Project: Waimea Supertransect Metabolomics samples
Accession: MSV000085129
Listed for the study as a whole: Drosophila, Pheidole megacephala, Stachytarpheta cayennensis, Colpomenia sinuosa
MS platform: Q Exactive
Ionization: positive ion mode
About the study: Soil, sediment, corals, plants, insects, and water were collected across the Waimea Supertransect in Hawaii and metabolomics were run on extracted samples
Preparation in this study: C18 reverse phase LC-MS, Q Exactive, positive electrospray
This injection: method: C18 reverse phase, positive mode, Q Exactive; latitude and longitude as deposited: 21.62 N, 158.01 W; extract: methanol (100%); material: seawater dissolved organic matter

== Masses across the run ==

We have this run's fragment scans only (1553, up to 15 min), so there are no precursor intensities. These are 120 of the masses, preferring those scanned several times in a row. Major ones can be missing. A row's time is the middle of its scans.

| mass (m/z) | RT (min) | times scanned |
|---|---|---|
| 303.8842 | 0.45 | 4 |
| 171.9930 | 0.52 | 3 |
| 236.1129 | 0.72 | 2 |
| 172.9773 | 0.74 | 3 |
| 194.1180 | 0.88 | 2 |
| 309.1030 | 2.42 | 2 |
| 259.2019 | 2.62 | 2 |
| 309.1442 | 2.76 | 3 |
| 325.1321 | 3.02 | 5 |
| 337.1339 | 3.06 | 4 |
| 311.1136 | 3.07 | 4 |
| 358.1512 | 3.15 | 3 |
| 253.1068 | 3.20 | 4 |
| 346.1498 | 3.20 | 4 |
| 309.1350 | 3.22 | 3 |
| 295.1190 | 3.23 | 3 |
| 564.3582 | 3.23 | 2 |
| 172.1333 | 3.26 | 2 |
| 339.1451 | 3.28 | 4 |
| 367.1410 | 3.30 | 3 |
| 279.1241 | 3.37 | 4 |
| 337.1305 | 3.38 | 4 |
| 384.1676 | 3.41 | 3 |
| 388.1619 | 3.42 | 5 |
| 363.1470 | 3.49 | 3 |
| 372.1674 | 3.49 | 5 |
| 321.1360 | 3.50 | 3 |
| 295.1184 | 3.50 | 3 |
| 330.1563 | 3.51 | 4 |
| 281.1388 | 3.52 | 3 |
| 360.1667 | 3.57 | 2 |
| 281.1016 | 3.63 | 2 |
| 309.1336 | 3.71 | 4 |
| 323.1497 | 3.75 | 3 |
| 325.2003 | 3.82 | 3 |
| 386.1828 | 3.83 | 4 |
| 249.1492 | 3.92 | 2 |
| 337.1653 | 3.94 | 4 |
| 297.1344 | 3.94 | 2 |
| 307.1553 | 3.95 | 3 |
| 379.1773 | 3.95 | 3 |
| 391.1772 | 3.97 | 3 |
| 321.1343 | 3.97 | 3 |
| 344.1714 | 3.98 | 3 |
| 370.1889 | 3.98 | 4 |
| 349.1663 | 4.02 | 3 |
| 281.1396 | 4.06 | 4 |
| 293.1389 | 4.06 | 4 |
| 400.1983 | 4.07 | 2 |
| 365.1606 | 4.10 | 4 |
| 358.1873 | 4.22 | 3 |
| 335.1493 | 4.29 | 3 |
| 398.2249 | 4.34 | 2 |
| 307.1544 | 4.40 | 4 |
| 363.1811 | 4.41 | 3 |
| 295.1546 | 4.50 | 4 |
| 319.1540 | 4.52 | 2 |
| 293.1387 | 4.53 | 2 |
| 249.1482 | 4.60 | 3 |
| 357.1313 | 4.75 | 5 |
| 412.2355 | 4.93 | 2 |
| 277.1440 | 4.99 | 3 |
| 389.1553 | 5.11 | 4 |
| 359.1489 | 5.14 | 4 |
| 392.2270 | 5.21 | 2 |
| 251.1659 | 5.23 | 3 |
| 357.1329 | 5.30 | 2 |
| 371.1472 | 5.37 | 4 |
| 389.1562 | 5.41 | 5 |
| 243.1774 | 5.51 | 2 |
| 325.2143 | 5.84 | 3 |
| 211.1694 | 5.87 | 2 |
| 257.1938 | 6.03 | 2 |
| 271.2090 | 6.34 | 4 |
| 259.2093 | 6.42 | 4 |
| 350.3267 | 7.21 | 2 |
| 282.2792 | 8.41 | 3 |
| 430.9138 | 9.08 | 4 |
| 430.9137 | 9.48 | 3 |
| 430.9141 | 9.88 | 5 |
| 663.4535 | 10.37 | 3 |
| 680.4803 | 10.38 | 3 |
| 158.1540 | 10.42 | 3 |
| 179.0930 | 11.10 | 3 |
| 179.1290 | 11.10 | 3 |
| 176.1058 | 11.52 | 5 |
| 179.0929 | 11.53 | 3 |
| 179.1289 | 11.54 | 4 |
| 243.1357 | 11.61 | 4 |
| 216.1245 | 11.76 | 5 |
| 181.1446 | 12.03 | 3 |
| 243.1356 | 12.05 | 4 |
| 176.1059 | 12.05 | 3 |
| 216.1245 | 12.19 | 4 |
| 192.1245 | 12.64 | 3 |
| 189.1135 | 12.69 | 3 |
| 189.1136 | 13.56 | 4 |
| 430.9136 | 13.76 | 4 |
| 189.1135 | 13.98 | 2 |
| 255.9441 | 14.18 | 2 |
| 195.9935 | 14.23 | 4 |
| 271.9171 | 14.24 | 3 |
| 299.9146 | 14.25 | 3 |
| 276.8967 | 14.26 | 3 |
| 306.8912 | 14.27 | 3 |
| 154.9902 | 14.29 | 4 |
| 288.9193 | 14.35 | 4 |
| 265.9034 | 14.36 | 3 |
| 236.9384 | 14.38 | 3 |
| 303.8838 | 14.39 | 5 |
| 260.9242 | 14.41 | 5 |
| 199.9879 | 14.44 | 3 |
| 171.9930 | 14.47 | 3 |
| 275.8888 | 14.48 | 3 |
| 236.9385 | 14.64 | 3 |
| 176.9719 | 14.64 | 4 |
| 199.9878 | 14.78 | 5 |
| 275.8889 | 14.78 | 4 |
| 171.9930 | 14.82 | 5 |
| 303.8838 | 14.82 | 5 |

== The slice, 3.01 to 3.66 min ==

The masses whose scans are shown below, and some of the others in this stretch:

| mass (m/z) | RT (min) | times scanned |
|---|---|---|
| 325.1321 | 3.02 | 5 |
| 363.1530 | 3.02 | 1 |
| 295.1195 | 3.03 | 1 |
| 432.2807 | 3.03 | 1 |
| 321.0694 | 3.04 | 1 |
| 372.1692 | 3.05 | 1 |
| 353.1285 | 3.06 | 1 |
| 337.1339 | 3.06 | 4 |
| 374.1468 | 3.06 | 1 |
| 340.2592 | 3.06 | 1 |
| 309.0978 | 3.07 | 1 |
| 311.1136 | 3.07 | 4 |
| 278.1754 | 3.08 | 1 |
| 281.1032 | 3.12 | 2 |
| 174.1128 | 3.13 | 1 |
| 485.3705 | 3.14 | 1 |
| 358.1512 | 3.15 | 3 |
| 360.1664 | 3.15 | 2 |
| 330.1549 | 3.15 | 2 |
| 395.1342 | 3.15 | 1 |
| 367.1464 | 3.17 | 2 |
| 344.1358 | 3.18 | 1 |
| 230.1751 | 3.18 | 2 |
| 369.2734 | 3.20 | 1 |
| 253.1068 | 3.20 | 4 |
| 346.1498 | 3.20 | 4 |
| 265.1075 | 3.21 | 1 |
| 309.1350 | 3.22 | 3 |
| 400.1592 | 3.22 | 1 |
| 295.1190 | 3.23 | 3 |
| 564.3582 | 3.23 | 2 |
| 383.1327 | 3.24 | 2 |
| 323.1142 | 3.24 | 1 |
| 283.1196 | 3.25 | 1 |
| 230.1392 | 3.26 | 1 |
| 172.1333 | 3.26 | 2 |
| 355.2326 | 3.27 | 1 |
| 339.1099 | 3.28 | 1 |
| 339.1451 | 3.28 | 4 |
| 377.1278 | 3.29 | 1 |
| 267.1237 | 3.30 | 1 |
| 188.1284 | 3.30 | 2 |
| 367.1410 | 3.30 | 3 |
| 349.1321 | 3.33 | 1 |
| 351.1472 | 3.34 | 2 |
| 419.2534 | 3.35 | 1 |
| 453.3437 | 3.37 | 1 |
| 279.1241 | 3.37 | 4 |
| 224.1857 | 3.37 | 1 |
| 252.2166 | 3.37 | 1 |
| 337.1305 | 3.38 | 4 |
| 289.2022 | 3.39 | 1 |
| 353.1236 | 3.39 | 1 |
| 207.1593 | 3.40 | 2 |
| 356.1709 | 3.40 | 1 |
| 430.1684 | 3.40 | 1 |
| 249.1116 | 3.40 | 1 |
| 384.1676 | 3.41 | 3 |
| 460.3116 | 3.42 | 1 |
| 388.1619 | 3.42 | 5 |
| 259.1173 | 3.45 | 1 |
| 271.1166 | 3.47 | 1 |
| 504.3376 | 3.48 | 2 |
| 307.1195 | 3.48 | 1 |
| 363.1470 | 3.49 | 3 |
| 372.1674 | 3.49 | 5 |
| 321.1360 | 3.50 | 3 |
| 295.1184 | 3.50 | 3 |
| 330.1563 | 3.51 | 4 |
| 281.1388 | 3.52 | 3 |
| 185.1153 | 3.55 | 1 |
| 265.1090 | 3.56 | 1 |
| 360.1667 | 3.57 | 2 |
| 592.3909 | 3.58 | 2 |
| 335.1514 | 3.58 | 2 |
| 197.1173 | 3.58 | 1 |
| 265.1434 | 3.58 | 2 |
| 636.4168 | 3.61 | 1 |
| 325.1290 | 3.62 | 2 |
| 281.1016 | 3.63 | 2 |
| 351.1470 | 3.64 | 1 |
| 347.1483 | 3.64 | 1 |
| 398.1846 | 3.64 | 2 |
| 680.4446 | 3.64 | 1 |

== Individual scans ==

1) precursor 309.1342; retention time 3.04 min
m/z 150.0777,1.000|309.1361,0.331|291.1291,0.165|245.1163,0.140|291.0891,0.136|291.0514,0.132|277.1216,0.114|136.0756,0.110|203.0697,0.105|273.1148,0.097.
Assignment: Ion formula probably C16H21O6+. Much of the strong signal is not assigned to this ion.

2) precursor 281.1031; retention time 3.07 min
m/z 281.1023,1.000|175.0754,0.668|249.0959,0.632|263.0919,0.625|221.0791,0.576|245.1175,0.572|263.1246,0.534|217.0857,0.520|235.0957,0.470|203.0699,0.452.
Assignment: Ion formula probably C14H17O6+. This scan alone may not settle the call. Confidence 0.75.
Peak formulas, by exact mass:
  175.0754 C11H11O2+ loss of C3H6O4
  217.0857 C13H13O3+ loss of CH2O2 + H2O
  263.0919 C14H15O5+ loss of H2O
  281.1023 C14H17O6+ precursor

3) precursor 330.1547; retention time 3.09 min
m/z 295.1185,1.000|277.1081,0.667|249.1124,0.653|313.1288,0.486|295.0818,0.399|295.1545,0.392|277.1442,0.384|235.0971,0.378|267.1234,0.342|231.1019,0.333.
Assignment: C15H24NO7+; most likely C15H20O7 as [M+NH4]+. No structure assigned. Confidence 0.96.
Peak formulas, by exact mass:
  231.1019 C14H15O3+
  235.0971 C13H15O4+
  249.1124 C14H17O4+
  267.1234 C14H19O5+ loss of CH5NO2
  277.1081 C15H17O5+ loss of 2 H2O + NH3
  295.1185 C15H19O6+ loss of H2O + NH3
  313.1288 C15H21O7+ loss of NH3

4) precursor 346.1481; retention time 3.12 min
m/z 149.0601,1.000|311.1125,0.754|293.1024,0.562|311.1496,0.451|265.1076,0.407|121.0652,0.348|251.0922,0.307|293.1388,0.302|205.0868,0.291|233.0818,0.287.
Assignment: C15H24NO8+; most likely C15H20O8 as [M+NH4]+. No structure assigned. Confidence 0.95.
Peak formulas, by exact mass:
  121.0652 C8H9O+
  149.0601 C9H9O2+ loss of C6H15NO6
  205.0868 C12H13O3+
  233.0818 C13H13O4+
  251.0922 C13H15O5+
  265.1076 C14H17O5+
  293.1024 C15H17O6+ loss of 2 H2O + NH3
  311.1125 C15H19O7+ loss of H2O + NH3

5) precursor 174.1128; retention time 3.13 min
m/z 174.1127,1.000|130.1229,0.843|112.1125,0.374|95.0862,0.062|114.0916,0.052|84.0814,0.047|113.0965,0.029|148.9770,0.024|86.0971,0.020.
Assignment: Composition C8H16NO3+; not identified further. May be an in-source fragment. Confidence 1.00.
Peak formulas, by exact mass:
  84.0814 C5H10N+ loss of C3H6O3
  95.0862 C7H11+ loss of CH5NO3
  112.1125 C7H14N+ loss of CH2O3
  114.0916 C6H12NO+ loss of C2H4O2
  130.1229 C7H16NO+ loss of CO2
  174.1127 C8H16NO3+ precursor

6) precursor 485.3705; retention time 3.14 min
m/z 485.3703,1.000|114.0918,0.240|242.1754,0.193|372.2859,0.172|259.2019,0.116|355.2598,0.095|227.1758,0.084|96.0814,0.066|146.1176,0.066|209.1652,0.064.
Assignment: C25H49N4O5+; most likely C25H48N4O5 as [M+H]+. No structure assigned. Confidence 1.00. Likely class: Carboxylic acids and derivatives.
Structure candidates for C25H48N4O5 [M+H]+, most likely first:
  COC(=O)CCCCCNC(=O)CCCCCNC(=O)CCCCCNC(=O)CCCCCN (in silico): 21%
  something else: 79%
Peak formulas, by exact mass:
  96.0814 C6H10N+
  114.0918 C6H12NO+
  146.1176 C7H16NO2+
  209.1652 C12H21N2O+
  227.1758 C12H23N2O2+
  242.1754 C13H24NO3+
  259.2019 C13H27N2O3+
  355.2598 C19H35N2O4+ loss of C6H14N2O
  372.2859 C19H38N3O4+ loss of C6H11NO
  485.3703 C25H49N4O5+ precursor

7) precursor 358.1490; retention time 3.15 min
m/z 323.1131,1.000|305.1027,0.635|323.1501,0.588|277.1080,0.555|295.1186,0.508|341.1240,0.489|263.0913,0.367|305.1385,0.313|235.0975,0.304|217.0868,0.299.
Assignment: C16H24NO8+; most likely C16H20O8 as [M+NH4]+. No structure assigned. Confidence 0.97.
Peak formulas, by exact mass:
  217.0868 C13H13O3+
  235.0975 C13H15O4+ loss of C3H9NO4
  263.0913 C14H15O5+
  277.1080 C15H17O5+
  295.1186 C15H19O6+ loss of CH5NO2
  305.1027 C16H17O6+ loss of 2 H2O + NH3
  323.1131 C16H19O7+ loss of H2O + NH3
  341.1240 C16H21O8+ loss of NH3

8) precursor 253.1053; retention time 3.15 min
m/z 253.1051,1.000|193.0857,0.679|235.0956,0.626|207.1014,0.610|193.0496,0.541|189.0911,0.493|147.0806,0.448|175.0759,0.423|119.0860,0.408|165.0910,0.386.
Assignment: Composition C11H18NaO5+; not identified further. This ion alone may not settle the call. Confidence 0.95.
Peak formulas, by exact mass:
  119.0860 C9H11+
  147.0806 C10H11O+
  165.0910 C10H13O2+
  175.0759 C11H11O2+
  193.0857 C11H13O3+
  235.0956 C11H16NaO4+ loss of H2O
  253.1051 C11H18NaO5+ precursor

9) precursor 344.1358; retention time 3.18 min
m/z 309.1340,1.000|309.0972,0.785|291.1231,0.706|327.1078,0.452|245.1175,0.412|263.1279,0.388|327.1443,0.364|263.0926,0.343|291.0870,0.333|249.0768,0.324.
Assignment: Likely metal adduct ion. Confidence 0.56.

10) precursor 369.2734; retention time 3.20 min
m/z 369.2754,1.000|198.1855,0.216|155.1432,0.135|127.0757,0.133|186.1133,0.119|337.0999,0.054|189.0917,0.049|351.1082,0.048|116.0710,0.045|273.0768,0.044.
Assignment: Small ions: 127.0757 C7H11O2+, 116.0710 C5H10NO2+. Tentative formulas, best first: C20H37N2O4+, score 0.09.

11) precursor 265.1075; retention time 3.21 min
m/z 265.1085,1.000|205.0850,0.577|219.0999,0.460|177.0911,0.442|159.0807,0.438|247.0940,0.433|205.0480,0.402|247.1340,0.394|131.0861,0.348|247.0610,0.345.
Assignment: Composition C14H17O5+; not identified further. Confidence 0.99.
Peak formulas, by exact mass:
  131.0861 C10H11+ loss of C4H6O5
  159.0807 C11H11O+ loss of C3H6O4
  177.0911 C11H13O2+ loss of C3H4O3
  265.1085 C14H17O5+ precursor

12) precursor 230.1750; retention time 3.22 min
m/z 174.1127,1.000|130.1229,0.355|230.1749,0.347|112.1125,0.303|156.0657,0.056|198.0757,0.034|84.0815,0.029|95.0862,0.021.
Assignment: [M+H]+ of C12H23NO3, probably Icaridin, CCC(C)OC(=O)N1CCCCC1CCO. Confidence 0.81. Likely class: Piperidines.
Structure candidates for C12H23NO3 [M+H]+, most likely first:
  Icaridin, CCC(C)OC(=O)N1CCCCC1CCO: 81%
  something else: 19%
Peak formulas, by exact mass:
  112.1125 C7H14N+ loss of C5H10O3
  130.1229 C7H16NO+ (*N1CCCCC1CCO)
  174.1127 C8H16NO3+ (*OC(=O)N1CCCCC1CCO)
  230.1749 C12H24NO3+ precursor

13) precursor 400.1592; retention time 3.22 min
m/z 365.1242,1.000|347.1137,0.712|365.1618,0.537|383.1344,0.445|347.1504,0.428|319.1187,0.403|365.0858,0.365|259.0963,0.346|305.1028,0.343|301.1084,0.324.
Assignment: C18H26NO9+; most likely C18H22O9 as [M+NH4]+. No structure assigned. This scan alone may not settle the call. Confidence 0.78.
Peak formulas, by exact mass:
  301.1084 C17H17O5+
  305.1028 C16H17O6+
  319.1187 C17H19O6+
  347.1137 C18H19O7+ loss of 2 H2O + NH3
  365.1242 C18H21O8+ loss of H2O + NH3
  383.1344 C18H23O9+ loss of NH3

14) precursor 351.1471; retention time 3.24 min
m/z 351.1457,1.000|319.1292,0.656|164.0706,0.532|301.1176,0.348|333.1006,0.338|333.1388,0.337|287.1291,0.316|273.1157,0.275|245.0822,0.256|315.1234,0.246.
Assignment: Precursor loses H2O to 333.1388.

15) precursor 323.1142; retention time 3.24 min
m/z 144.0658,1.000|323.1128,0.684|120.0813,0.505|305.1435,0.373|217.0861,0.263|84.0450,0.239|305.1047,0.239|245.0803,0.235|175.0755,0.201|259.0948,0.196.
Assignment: Precursor loses H2O to 305.1047. Small ions: 144.0658 C6H10NO3+, 120.0813 C8H10N+, 84.0450 C4H6NO+. Possible markers: 120.0813 (phenylalanine immonium), 84.0450 (glutamate or glutamine fragment).

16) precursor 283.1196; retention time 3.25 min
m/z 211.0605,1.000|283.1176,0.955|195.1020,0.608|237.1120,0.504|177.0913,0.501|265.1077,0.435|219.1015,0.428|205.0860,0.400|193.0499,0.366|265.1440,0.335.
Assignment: Unknown.

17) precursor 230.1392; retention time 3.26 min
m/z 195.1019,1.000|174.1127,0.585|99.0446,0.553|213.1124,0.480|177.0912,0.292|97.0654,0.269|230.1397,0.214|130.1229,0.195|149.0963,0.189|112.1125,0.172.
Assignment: Composition C11H20NO4+; not identified further. Confidence 1.00. Likely class: Lactones.
Peak formulas, by exact mass:
  97.0654 C6H9O+ loss of C5H11NO3
  99.0446 C5H7O2+ loss of C6H13NO2
  149.0963 C10H13O+
  174.1127 C8H16NO3+ loss of C3H4O
  177.0912 C11H13O2+ loss of 2 H2O + NH3
  195.1019 C11H15O3+ loss of H2O + NH3
  213.1124 C11H17O4+ loss of NH3
  230.1397 C11H20NO4+ precursor

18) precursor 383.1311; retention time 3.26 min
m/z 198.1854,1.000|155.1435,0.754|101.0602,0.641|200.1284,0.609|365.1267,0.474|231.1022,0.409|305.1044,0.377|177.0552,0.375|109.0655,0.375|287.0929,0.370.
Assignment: Comes out with scan 13, and the two masses fit one molecule, C18H22O9, as [M+NH4]+ there and [M+H]+ here. Going by this scan only: Ion formula probably C16H24NaO9+. This ion alone may not settle the call. Confidence 0.72.
Peak formulas, by exact mass:
  101.0602 C5H9O2+
  109.0655 C7H9O+
  155.1435 C10H19O+
  177.0552 C10H9O3+
  231.1022 C14H15O3+
  287.0929 C16H15O5+

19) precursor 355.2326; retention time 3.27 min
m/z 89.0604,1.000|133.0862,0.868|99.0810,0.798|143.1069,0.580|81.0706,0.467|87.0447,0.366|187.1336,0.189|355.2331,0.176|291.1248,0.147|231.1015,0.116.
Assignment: C16H35O8+; most likely C16H34O8 as [M+H]+. No structure assigned. Confidence 0.92.
Peak formulas, by exact mass:
  81.0706 C6H9+
  87.0447 C4H7O2+
  89.0604 C4H9O2+
  99.0810 C6H11O+
  133.0862 C6H13O3+
  143.1069 C8H15O2+
  187.1336 C10H19O3+
  355.2331 C16H35O8+ precursor

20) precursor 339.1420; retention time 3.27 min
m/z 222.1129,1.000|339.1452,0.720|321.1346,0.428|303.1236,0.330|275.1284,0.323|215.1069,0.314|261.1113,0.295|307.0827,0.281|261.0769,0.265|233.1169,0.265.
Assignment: Ion formula probably C17H23O7+. Confidence 0.79.
Peak formulas, by exact mass:
  215.1069 C14H15O2+ loss of C3H8O5
  261.0769 C14H13O5+
  275.1284 C16H19O4+ loss of CH2O2 + H2O
  303.1236 C17H19O5+ loss of 2 H2O
  321.1346 C17H21O6+ loss of H2O
  339.1452 C17H23O7+ precursor

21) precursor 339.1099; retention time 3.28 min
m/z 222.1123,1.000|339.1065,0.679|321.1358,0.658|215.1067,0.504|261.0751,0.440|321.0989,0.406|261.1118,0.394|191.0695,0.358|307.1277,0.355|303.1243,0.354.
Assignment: No annotation.

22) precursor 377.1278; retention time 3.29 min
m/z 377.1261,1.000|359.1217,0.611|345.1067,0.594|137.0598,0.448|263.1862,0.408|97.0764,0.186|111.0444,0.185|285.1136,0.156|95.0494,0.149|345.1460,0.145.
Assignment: Small ions: 111.0444 C6H7O2+, 97.0764 C5H9N2+, 95.0494 C6H7O+.

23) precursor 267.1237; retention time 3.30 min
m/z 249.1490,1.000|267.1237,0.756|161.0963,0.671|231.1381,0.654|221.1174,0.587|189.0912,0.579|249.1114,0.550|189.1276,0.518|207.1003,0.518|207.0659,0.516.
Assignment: Composition C14H19O5+; not identified further. Confidence 0.96.
Peak formulas, by exact mass:
  161.0963 C11H13O+ loss of C3H6O4
  189.0912 C12H13O2+ loss of C2H6O3
  189.1276 C13H17O+ loss of CH2O4
  207.0659 C11H11O4+ loss of C3H8O
  221.1174 C13H17O3+ loss of CH2O2
  267.1237 C14H19O5+ precursor

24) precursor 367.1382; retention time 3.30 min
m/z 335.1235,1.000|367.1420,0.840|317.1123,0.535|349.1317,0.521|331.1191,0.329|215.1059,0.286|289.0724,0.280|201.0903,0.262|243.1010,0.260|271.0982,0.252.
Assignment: C18H23O8+; most likely C18H22O8 as [M+H]+. No structure assigned. Confidence 0.92.
Peak formulas, by exact mass:
  271.0982 C16H15O4+
  289.0724 C15H13O6+
  331.1191 C18H19O6+ loss of 2 H2O
  367.1420 C18H23O8+ precursor

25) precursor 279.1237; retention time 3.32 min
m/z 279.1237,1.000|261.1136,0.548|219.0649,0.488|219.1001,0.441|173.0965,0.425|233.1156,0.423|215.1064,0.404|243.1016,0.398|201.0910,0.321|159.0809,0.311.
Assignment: Composition C15H19O5+; not identified further. Confidence 1.00.
Peak formulas, by exact mass:
  159.0809 C11H11O+ loss of C4H8O4
  173.0965 C12H13O+ loss of C3H6O4
  201.0910 C13H13O2+ loss of C2H6O3
  215.1064 C14H15O2+ loss of CH2O2 + H2O
  243.1016 C15H15O3+ loss of 2 H2O
  261.1136 C15H17O4+ loss of H2O
  279.1237 C15H19O5+ precursor

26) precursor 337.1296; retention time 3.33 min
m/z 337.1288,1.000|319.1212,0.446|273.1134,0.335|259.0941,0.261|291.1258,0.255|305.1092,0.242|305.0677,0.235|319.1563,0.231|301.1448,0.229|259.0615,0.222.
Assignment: Composition C17H21O7+; not identified further. This scan alone may not settle the call. Confidence 0.91.
Peak formulas, by exact mass:
  259.0615 C14H11O5+
  273.1134 C16H17O4+ loss of CH2O2 + H2O
  337.1288 C17H21O7+ precursor

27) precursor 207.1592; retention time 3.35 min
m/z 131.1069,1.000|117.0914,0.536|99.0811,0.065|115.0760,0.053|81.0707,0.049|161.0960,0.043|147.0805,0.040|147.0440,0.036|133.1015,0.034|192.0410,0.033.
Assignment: Composition C10H23O4+; not identified further. Confidence 1.00. Likely class: Organooxygen compounds.
Peak formulas, by exact mass:
  81.0707 C6H9+
  99.0811 C6H11O+
  117.0914 C6H13O2+ loss of C4H10O2
  131.1069 C7H15O2+ loss of C3H8O2

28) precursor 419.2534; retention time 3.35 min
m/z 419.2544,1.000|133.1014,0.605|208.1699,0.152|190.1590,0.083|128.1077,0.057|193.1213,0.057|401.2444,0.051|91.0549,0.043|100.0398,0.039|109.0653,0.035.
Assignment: Tentative formulas, best first: C23H35N2O5+, score 0.66. The first would be C23H34N2O5 as [M+H]+. If C23H35N2O5+: peaks explained: 401.2444 C23H33N2O4+, 208.1699 C13H22NO+, 190.1590 C13H20N+, 133.1014 C10H13+, 128.1077 C7H14NO+, 109.0653 C7H9O+, 100.0398 C4H6NO2+, 91.0549 C7H7+.

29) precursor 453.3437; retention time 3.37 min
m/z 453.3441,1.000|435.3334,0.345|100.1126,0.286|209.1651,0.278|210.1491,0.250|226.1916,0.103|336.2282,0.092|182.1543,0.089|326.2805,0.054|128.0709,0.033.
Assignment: Composition C24H45N4O4+; not identified further. Confidence 1.00. Likely class: Lactams.
Peak formulas, by exact mass:
  100.1126 C6H14N+
  128.0709 C6H10NO2+
  182.1543 C11H20NO+
  209.1651 C12H21N2O+
  210.1491 C12H20NO2+
  226.1916 C12H24N3O+
  326.2805 C18H36N3O2+ loss of C6H9NO2
  336.2282 C18H30N3O3+ loss of C6H15NO
  435.3334 C24H43N4O3+ loss of H2O
  453.3441 C24H45N4O4+ precursor

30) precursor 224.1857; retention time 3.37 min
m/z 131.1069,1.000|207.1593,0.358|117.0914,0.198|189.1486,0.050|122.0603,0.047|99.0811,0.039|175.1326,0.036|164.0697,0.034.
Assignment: C10H26NO4+; most likely C10H22O4 as [M+NH4]+. No structure assigned. Confidence 0.99. Likely class: Organooxygen compounds.
Structure candidates for C10H22O4 [M+NH4]+, most likely first:
  COCC(C)OCC(C)OCC(C)O: 8%
  3-[3-(3-methoxypropoxy)propoxy]propan-1-ol, COCCCOCCCOCCCO: 7%
  1-[1-(2-methoxypropoxy)propan-2-yloxy]propan-2-ol, COC(C)COCC(C)OCC(C)O: 7%
  1-[2-(2-methoxypropoxy)propoxy]propan-2-ol, COC(C)COC(C)COCC(C)O: 3%
  something else: 75%
Peak formulas, by exact mass:
  117.0914 C6H13O2+
  131.1069 C7H15O2+
  189.1486 C10H21O3+ loss of H2O + NH3
  207.1593 C10H23O4+ loss of NH3

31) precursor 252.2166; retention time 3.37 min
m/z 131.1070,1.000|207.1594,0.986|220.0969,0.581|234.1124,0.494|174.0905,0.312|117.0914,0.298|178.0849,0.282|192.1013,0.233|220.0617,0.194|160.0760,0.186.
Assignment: Ion formula probably C12H30NO4+. This scan alone may not settle the call.

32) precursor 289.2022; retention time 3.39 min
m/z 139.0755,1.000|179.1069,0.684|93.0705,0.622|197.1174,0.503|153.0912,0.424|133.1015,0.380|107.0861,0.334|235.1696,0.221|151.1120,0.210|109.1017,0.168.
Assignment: Composition C15H29O5+; not identified further. Confidence 0.94.
Peak formulas, by exact mass:
  93.0705 C7H9+
  107.0861 C8H11+
  109.1017 C8H13+ loss of C7H16O5
  133.1015 C10H13+
  139.0755 C8H11O2+
  151.1120 C10H15O+
  153.0912 C9H13O2+
  235.1696 C15H23O2+ loss of 3 H2O

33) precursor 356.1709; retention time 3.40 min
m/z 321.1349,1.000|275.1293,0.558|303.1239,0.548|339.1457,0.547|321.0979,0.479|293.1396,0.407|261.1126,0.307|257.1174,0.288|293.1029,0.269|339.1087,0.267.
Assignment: Likely calcium adduct ion: CaC13H32O8+. Confidence 0.91.

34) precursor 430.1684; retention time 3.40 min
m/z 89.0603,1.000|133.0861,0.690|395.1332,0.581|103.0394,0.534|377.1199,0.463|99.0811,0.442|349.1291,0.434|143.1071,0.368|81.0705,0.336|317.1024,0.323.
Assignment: C19H28NO10+; most likely C19H24O10 as [M+NH4]+. No structure assigned. Confidence 0.92.
Peak formulas, by exact mass:
  81.0705 C6H9+
  89.0603 C4H9O2+
  99.0811 C6H11O+
  103.0394 C4H7O3+
  133.0861 C6H13O3+
  143.1071 C8H15O2+
  317.1024 C17H17O6+
  349.1291 C18H21O7+

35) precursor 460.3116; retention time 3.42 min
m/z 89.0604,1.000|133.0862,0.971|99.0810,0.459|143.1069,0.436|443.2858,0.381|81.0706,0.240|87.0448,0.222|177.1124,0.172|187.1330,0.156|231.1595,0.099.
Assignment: C20H46NO10+; most likely C20H42O10 as [M+NH4]+. No structure assigned. Confidence 0.98. Likely class: Organooxygen compounds.
Peak formulas, by exact mass:
  81.0706 C6H9+
  87.0448 C4H7O2+
  89.0604 C4H9O2+
  99.0810 C6H11O+
  133.0862 C6H13O3+
  143.1069 C8H15O2+
  177.1124 C8H17O4+
  187.1330 C10H19O3+
  231.1595 C12H23O4+
  443.2858 C20H43O10+ loss of NH3

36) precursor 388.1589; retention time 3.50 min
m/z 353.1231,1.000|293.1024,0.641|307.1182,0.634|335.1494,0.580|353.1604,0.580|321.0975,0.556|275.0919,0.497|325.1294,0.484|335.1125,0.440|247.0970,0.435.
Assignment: C17H26NO9+; most likely C17H22O9 as [M+NH4]+. No structure assigned. Confidence 0.98. Likely class: Prenol lipids.
Peak formulas, by exact mass:
  247.0970 C14H15O4+
  275.0919 C15H15O5+
  293.1024 C15H17O6+
  307.1182 C16H19O6+
  321.0975 C16H17O7+
  325.1294 C16H21O7+ loss of CH5NO2
  335.1125 C17H19O7+ loss of 2 H2O + NH3
  353.1231 C17H21O8+ loss of H2O + NH3

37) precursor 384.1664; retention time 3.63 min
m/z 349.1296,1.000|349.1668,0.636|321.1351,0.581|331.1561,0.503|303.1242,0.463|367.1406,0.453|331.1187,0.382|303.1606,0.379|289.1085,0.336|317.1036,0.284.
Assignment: C18H26NO8+; most likely C18H22O8 as [M+NH4]+. No structure assigned. Confidence 0.97.
Peak formulas, by exact mass:
  289.1085 C16H17O5+
  303.1242 C17H19O5+
  317.1036 C17H17O6+
  321.1351 C17H21O6+ loss of CH5NO2
  331.1187 C18H19O6+ loss of 2 H2O + NH3
  349.1296 C18H21O7+ loss of H2O + NH3
  367.1406 C18H23O8+ loss of NH3

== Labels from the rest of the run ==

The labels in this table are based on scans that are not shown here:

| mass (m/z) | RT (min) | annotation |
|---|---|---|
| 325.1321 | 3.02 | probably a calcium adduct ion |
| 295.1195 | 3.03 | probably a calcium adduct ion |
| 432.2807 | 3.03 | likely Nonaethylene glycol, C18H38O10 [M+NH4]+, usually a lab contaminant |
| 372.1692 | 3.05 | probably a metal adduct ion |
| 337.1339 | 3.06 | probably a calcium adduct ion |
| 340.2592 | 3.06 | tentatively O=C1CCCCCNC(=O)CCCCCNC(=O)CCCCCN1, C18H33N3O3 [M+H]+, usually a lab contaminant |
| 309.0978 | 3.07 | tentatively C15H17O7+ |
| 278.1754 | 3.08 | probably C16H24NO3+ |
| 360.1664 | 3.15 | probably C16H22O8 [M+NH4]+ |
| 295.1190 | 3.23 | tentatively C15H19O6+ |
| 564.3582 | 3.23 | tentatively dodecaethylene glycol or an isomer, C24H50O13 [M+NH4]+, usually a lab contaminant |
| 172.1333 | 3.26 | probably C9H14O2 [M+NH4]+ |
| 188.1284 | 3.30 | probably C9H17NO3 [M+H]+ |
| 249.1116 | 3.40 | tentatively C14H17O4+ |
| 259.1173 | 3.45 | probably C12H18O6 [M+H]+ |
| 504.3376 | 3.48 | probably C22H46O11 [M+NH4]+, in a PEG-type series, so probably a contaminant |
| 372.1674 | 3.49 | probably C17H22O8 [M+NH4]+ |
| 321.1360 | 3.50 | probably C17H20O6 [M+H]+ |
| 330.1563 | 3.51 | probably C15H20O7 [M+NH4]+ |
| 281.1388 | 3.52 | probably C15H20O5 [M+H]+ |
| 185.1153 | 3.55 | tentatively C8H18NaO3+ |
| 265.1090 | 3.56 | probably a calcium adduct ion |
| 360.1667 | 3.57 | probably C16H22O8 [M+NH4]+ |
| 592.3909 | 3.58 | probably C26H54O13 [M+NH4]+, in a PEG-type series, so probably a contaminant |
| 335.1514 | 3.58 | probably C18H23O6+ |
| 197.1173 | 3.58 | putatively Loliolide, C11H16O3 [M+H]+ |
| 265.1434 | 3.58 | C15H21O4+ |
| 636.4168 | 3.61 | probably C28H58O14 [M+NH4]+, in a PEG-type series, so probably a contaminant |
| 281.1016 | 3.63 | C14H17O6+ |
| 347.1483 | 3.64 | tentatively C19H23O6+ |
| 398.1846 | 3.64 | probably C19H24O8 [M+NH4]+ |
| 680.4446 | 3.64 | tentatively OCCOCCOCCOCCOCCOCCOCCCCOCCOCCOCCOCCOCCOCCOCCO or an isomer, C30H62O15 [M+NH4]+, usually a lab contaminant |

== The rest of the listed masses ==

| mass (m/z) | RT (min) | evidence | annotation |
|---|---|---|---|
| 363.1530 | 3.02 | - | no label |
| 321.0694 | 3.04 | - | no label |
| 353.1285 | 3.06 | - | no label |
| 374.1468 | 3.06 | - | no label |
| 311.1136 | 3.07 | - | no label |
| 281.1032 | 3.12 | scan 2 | tentatively C14H17O6+ |
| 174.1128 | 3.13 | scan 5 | C8H16NO3+ |
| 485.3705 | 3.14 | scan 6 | probably C25H48N4O5 [M+H]+ |
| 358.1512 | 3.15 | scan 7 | probably C16H20O8 [M+NH4]+ |
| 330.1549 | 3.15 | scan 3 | probably C15H20O7 [M+NH4]+ |
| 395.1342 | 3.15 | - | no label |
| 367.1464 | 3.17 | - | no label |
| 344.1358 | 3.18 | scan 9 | probably a metal adduct ion |
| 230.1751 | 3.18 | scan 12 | likely Icaridin, C12H23NO3 [M+H]+ |
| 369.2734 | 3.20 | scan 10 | no label |
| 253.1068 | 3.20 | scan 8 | probably C11H18NaO5+ |
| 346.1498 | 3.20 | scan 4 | probably C15H20O8 [M+NH4]+ |
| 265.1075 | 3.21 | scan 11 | C14H17O5+ |
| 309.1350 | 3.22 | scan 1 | tentatively C16H21O6+ (the spectrum may be mixed) |
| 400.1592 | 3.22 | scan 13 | probably C18H22O9 [M+NH4]+ |
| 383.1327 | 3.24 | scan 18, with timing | tentatively C16H24NaO9+, though it may just be [M+H]+ of the molecule that gives 400.1592 (C18H22O9) |
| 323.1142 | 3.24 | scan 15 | no label |
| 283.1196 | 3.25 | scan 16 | no label |
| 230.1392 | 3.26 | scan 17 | C11H20NO4+ |
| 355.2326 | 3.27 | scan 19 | probably C16H34O8 [M+H]+ |
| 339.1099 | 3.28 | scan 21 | no label |
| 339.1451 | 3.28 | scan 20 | tentatively C17H23O7+ |
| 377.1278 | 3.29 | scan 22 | no label |
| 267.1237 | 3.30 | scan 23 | C14H19O5+ |
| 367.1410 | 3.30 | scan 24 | probably C18H22O8 [M+H]+ |
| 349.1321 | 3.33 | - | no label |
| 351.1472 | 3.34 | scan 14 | no label |
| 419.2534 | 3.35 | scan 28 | no label |
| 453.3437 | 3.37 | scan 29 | C24H45N4O4+ |
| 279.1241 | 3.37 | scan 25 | C15H19O5+ |
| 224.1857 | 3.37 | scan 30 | probably C10H22O4 [M+NH4]+ |
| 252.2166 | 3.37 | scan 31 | tentatively C12H30NO4+ |
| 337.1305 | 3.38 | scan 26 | probably C17H21O7+ |
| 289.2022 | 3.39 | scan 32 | C15H29O5+ |
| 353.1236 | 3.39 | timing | probably [M+H-H2O]+ of the molecule that gives 388.1619 (C17H22O9) |
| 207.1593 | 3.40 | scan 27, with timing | probably [M+H]+ of the molecule that gives 224.1857 (C10H22O4) |
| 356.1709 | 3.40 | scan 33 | probably a calcium adduct ion |
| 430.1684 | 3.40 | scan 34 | probably C19H24O10 [M+NH4]+ |
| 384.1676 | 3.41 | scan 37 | probably C18H22O8 [M+NH4]+ |
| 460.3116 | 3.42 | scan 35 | probably C20H42O10 [M+NH4]+, in a PEG-type series, so probably a contaminant |
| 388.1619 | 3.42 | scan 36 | probably C17H22O9 [M+NH4]+ |
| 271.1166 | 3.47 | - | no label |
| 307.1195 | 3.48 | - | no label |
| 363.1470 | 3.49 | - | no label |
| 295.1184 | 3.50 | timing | probably [M+H-H2O]+ of the molecule that gives 330.1563 (C15H20O7) |
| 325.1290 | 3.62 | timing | probably [M+H-H2O]+ of the molecule that gives 360.1667 (C16H22O8) |
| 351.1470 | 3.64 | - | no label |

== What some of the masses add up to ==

- At 3.37 min, 2 masses probably come from one molecule, C10H22O4: 224.1857 [M+NH4]+ and 207.1593 [M+H]+.
- At 3.42 min, 2 masses probably come from one molecule, C17H22O9: 388.1619 [M+NH4]+ and 353.1236 [M+H-H2O]+.
- At 3.51 min, 2 masses probably come from one molecule, C15H20O7: 330.1563 [M+NH4]+ and 295.1184 [M+H-H2O]+.
- At 3.57 min, 2 masses probably come from one molecule, C16H22O8: 360.1667 [M+NH4]+ and 325.1290 [M+H-H2O]+.